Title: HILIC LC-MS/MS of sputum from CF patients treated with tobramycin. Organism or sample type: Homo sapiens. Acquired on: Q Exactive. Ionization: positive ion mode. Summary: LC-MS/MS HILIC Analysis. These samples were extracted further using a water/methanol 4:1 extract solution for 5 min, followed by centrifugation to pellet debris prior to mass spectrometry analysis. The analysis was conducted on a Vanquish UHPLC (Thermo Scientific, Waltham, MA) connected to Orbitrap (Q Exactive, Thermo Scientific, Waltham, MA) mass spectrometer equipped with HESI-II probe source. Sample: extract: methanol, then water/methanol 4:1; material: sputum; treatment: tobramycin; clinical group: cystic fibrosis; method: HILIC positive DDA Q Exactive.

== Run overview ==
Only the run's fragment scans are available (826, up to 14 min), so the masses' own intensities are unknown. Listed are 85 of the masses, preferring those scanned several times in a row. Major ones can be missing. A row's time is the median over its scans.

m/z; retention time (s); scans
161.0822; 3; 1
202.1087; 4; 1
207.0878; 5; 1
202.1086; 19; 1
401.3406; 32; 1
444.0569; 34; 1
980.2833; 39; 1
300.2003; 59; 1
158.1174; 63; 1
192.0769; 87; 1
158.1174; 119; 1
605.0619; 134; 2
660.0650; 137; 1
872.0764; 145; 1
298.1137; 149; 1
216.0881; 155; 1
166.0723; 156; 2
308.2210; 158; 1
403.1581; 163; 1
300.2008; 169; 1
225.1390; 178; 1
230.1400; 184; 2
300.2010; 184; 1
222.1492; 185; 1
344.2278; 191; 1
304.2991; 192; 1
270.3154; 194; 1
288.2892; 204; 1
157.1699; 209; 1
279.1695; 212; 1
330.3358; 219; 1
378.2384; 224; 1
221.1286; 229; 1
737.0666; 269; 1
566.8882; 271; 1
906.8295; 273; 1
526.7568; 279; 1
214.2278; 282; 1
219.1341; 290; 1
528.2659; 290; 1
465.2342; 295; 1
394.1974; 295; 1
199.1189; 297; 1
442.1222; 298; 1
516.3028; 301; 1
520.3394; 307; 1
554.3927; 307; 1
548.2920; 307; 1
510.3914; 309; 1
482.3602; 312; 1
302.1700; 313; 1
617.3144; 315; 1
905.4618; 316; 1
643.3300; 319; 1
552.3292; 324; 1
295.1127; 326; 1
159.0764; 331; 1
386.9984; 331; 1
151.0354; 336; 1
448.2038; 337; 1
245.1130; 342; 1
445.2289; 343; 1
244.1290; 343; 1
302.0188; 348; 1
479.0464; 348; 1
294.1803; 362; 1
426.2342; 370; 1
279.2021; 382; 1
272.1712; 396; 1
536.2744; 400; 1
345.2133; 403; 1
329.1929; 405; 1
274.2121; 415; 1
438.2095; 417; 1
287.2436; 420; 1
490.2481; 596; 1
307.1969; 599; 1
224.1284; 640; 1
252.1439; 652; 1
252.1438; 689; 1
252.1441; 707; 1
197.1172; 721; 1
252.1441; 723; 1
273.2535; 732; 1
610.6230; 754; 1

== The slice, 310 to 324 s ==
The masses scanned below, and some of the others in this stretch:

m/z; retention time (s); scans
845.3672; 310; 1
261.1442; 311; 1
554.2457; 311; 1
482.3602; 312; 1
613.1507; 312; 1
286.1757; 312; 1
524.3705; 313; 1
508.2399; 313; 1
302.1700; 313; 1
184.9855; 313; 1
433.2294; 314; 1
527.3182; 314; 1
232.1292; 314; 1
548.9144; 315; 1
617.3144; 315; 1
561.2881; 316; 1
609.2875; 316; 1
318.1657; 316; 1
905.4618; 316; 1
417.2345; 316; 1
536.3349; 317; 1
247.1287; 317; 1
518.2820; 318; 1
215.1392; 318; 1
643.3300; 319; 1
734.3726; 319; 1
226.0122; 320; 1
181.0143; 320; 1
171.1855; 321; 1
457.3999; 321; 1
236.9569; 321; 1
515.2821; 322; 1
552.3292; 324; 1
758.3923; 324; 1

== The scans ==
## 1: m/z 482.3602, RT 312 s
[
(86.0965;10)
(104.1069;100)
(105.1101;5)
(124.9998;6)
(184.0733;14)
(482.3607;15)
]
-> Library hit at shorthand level: LPC O-16:0 | C24H52NO6P | [M+H]+. The spectrum gives chain length, not branching or attachment site. Class: ether lysophosphatidylcholine.
Peak assignments:
  86.0965: C5H12N+
  104.1069: C5H14NO+
  124.9998: C2H6O4P+
  184.0733: C5H15NO4P+
  482.3607: C24H53NO6P+ precursor

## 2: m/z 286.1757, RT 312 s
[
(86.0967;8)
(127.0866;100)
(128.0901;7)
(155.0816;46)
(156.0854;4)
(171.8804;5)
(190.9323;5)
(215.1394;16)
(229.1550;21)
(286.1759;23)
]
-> Ion C13H24N3O4+, likely [M+H]+ of C13H23N3O4; structure open. Likely class: Polypeptides.
Candidates for C13H23N3O4 [M+H]+, with the chance of each:
  23% Gly-Pro-Leu, CC(C)CC(NC(=O)C1CCCN1C(=O)CN)C(=O)O
  19% Gly-Pro-Ile, CCC(C)C(NC(=O)C1CCCN1C(=O)CN)C(=O)O
  58% other
Peak assignments:
  86.0967: C5H12N+
  127.0866: C6H11N2O+ (C7H13NO3 lost)
  155.0816: C7H11N2O2+ (C6H13NO2 lost)
  215.1394: C10H19N2O3+ (C3H5NO lost)
  229.1550: C11H21N2O3+ (C2H3NO lost)
  286.1759: C13H24N3O4+ precursor

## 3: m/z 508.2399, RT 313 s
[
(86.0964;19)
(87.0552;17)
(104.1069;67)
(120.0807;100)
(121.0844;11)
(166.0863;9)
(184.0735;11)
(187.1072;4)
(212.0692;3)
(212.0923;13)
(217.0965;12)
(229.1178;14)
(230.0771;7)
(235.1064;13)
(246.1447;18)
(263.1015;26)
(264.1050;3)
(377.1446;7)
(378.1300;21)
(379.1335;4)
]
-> Ion C23H34N5O8+, likely [M+H]+ of C23H33N5O8; structure open. Likely class: Polypeptides.
Candidates for C23H33N5O8 [M+H]+, with the chance of each:
  6% CC(C)CC(NC(=O)C(CC(N)=O)NC(=O)C(CC(=O)O)NC(=O)C(N)Cc1ccccc1)C(=O)O (in silico)
  6% CCC(C)C(NC(=O)C(CC(N)=O)NC(=O)C(CC(=O)O)NC(=O)C(N)Cc1ccccc1)C(=O)O (in silico)
  88% other
Peak assignments:
  86.0964: C5H12N+
  87.0552: C3H7N2O+
  104.1069: C5H14NO+
  120.0807: C8H10N+
  166.0863: C9H12NO2+
  217.0965: C12H13N2O2+
  229.1178: C10H17N2O4+
  230.0771: C8H12N3O5+
  235.1064: C10H13N5O2+•
  246.1447: C10H20N3O4+
  263.1015: C11H13N5O3+•
  377.1446: C17H21N4O6+ (C6H13NO2 lost)
  378.1300: C17H20N3O7+ (C6H14N2O lost)

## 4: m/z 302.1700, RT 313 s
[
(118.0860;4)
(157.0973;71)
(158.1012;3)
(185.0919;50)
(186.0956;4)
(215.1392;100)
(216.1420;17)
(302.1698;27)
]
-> [M+H]+ of C13H23N3O5; a weak lead is Ser-Pro-Val, CC(C)C(NC(=O)C1CCCN1C(=O)C(N)CO)C(=O)O or something close to it. Likely class: Carboxylic acids and derivatives.
Peak assignments:
  118.0860: C5H12NO2+ (C8H12N2O3 lost)
  157.0973: C7H13N2O2+ (C6H11NO3 lost)
  185.0919: C8H13N2O3+ (C5H11NO2 lost)
  215.1392: C10H19N2O3+ (C3H5NO2 lost)
  302.1698: C13H24N3O5+ precursor

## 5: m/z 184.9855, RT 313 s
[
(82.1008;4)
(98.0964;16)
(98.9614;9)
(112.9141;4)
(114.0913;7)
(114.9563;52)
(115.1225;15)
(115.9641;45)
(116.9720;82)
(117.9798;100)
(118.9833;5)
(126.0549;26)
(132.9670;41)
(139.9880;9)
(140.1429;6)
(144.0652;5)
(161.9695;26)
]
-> Reads as inorganic or metal-containing ion.

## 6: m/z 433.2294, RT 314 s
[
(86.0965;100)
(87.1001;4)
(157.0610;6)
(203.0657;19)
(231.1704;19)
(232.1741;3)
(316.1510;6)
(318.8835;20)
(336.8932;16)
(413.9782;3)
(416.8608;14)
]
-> Ion C18H33N4O8+, likely [M+H]+ of C18H32N4O8; structure open.
Peak assignments:
  86.0965: C5H12N+
  157.0610: C6H9N2O3+
  203.0657: C7H11N2O5+
  231.1704: C11H23N2O3+
  316.1510: C13H22N3O6+ (C5H11NO2 lost)

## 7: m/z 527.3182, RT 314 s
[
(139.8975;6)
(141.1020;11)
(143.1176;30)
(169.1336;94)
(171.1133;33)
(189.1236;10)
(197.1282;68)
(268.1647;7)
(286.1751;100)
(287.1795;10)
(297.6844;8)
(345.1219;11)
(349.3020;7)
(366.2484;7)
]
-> Ion C24H43N6O7+, likely [M+H]+ of C24H42N6O7; structure open. Likely class: Polypeptides.
Peak assignments:
  141.1020: C7H13N2O+
  143.1176: C7H15N2O+
  169.1336: C9H17N2O+
  171.1133: C8H15N2O2+
  189.1236: C8H17N2O3+
  197.1282: C10H17N2O2+
  268.1647: C13H22N3O3+
  366.2484: C17H36NO7+ (C7H7N5 lost)

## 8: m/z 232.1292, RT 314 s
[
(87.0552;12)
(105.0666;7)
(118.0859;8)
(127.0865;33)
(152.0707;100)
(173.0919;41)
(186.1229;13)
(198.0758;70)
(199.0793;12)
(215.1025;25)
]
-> Ion C9H18N3O4+, likely [M+H]+ of C9H17N3O4; structure open. Likely class: Carboxylic acids and derivatives.
Candidates for C9H17N3O4 [M+H]+, with the chance of each:
  34% Asn-Val, CC(C)C(NC(=O)C(N)CC(N)=O)C(=O)O
  66% other
Peak assignments:
  87.0552: C3H7N2O+ (C6H11NO3 lost)
  105.0666: C3H9N2O2+ (C6H9NO2 lost)
  118.0859: C5H12NO2+ (C4H6N2O2 lost)
  127.0865: C6H11N2O+ (C3H7NO3 lost)
  152.0707: C8H10NO2+
  173.0919: C7H13N2O3+ (C2H5NO lost)
  186.1229: C8H16N3O2+ (CH2O2 lost)
  215.1025: C9H15N2O4+ (NH3 lost)

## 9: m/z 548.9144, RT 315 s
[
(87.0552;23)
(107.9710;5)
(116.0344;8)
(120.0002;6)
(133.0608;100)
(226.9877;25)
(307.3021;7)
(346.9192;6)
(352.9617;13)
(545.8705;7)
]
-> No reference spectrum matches. No confident formula. Fragments with one fitting formula: 116.0344 C4H6NO3+, 87.0552 C3H7N2O+.

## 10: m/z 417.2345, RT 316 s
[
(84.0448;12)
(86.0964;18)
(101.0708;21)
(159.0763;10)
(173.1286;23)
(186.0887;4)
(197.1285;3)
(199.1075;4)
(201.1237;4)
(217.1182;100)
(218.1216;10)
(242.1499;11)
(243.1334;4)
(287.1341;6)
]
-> Ion C18H33N4O7+, likely [M+H]+ of C18H32N4O7; structure open.
Peak assignments:
  84.0448: C4H6NO+
  86.0964: C5H12N+
  101.0708: C4H9N2O+
  159.0763: C6H11N2O3+
  173.1286: C8H17N2O2+
  217.1182: C9H17N2O4+
  242.1499: C11H20N3O3+ (C7H13NO4 lost)
  287.1341: C11H19N4O5+ (C7H14O2 lost)

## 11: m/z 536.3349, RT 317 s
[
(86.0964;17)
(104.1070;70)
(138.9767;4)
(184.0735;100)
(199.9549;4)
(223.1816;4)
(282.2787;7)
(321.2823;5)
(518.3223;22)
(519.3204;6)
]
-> A weak lead: LPC 18:2;O, C26H50NO8P, [M+H]+.
Peak assignments:
  86.0964: C5H12N+
  104.1070: C5H14NO+
  184.0735: C5H15NO4P+
  282.2787: C18H36NO+
  518.3223: C26H49NO7P+ (H2O lost)

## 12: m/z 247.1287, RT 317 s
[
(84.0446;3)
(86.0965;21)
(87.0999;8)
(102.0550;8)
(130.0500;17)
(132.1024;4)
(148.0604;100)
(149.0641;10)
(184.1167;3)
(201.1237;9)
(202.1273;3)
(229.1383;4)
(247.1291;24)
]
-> Ion C10H19N2O5+, likely [M+H]+ of C10H18N2O5; structure open. Likely class: Carboxylic acids and derivatives.
Peak assignments:
  86.0965: C5H12N+ (C5H7NO5 lost)
  102.0550: C4H8NO2+ (C6H11NO3 lost)
  130.0500: C5H8NO3+ (C5H11NO2 lost)
  148.0604: C5H10NO4+ (C5H9NO lost)
  201.1237: C9H17N2O3+ (CH2O2 lost)
  247.1291: C10H19N2O5+ precursor

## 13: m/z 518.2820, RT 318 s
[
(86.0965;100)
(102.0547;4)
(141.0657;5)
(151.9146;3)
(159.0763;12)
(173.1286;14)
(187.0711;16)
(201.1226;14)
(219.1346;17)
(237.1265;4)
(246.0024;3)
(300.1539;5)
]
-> Ion C22H40N5O9+, likely [M+H]+ of C22H39N5O9; structure open.
Peak assignments:
  86.0965: C5H12N+
  141.0657: C6H9N2O2+
  159.0763: C6H11N2O3+
  173.1286: C8H17N2O2+
  187.0711: C7H11N2O4+
  201.1226: C9H17N2O3+
  219.1346: C9H19N2O4+

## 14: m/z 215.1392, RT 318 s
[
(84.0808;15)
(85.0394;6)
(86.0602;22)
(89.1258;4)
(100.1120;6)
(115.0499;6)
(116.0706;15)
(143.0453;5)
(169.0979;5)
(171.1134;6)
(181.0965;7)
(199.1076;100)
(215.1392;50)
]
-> Best ion formula, uncertain: C10H19N2O3+.
Peak assignments:
  84.0808: C5H10N+ (C5H9NO3 lost)
  85.0394: C3H5N2O+ (C7H14O2 lost)
  86.0602: C4H8NO+ (C6H11NO2 lost)
  100.1120: C6H14N+ (C4H5NO3 lost)
  115.0499: C4H7N2O2+ (C6H12O lost)
  116.0706: C5H10NO2+ (C5H9NO lost)
  143.0453: C5H7N2O3+ (C5H12 lost)
  169.0979: C8H13N2O2+ (C2H6O lost)
  171.1134: C8H15N2O2+ (C2H4O lost)
  181.0965: C9H13N2O2+
  199.1076: C9H15N2O3+ (CH4 lost)
  215.1392: C10H19N2O3+ precursor

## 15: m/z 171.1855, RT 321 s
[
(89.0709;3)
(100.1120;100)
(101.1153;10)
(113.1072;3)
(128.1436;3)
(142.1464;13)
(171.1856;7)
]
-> Ion C10H23N2+, likely [M+H]+ of C10H22N2; structure open.
Peak assignments:
  100.1120: C6H14N+ (C4H9N lost)
  171.1856: C10H23N2+ precursor

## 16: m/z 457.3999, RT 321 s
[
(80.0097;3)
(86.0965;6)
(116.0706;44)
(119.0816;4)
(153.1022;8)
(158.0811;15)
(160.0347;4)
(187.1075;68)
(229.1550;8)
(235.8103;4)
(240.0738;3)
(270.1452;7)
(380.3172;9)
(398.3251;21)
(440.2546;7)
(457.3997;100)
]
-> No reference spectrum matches. Candidate ion formulas, none certain: C26H53N2O4+, score 0.70. Top candidate: [M+H]+ of C26H52N2O4. Under C26H53N2O4+: fragment formulas: 398.3251 C23H44NO4+, 229.1550 C11H21N2O3+, 187.1075 C8H15N2O3+, 158.0811 C7H12NO3+, 153.1022 C8H13N2O+, 119.0816 C4H11N2O2+, 116.0706 C5H10NO2+, 86.0965 C5H12N+.

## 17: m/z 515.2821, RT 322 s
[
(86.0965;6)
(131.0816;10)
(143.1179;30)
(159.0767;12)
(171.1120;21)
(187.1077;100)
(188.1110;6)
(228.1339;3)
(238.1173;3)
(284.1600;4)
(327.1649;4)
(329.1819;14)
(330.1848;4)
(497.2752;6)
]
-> Ion C22H39N6O8+, likely [M+H]+ of C22H38N6O8; structure open. Likely class: Polypeptides.
Peak assignments:
  86.0965: C5H12N+
  131.0816: C5H11N2O2+
  143.1179: C7H15N2O+
  159.0767: C6H11N2O3+
  171.1120: C8H15N2O2+
  187.1077: C8H15N2O3+
  329.1819: C14H25N4O5+ (C8H14N2O3 lost)

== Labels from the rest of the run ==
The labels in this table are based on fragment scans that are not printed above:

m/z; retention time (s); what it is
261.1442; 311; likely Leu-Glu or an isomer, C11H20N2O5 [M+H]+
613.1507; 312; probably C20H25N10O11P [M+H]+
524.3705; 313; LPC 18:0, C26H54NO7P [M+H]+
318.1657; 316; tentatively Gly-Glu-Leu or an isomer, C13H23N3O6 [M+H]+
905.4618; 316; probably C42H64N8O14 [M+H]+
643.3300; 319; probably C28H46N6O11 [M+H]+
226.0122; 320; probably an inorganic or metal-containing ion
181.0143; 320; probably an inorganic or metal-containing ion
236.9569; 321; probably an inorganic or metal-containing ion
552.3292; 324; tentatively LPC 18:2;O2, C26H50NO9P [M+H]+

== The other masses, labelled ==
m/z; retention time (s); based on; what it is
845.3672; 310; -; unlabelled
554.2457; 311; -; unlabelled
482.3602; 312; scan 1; putatively LPC O-16:0, C24H52NO6P [M+H]+
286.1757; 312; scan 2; probably C13H23N3O4 [M+H]+
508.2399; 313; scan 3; probably C23H33N5O8 [M+H]+
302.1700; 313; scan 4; tentatively Ser-Pro-Val or an isomer, C13H23N3O5 [M+H]+
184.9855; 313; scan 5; probably an inorganic or metal-containing ion
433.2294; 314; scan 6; probably C18H32N4O8 [M+H]+
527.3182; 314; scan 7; probably C24H42N6O7 [M+H]+
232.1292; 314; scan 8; probably C9H17N3O4 [M+H]+
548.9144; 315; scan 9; unlabelled
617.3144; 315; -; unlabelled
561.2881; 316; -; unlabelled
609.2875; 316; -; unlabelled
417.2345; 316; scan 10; probably C18H32N4O7 [M+H]+
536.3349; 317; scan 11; tentatively LPC 18:2;O, C26H50NO8P [M+H]+
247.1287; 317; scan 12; probably C10H18N2O5 [M+H]+
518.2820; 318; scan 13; probably C22H39N5O9 [M+H]+
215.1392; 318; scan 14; tentatively C10H19N2O3+
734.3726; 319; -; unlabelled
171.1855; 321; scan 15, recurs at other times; probably C10H22N2 [M+H]+ (perhaps background, or a peak's tail)
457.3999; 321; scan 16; unlabelled
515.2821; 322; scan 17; probably C22H38N6O8 [M+H]+
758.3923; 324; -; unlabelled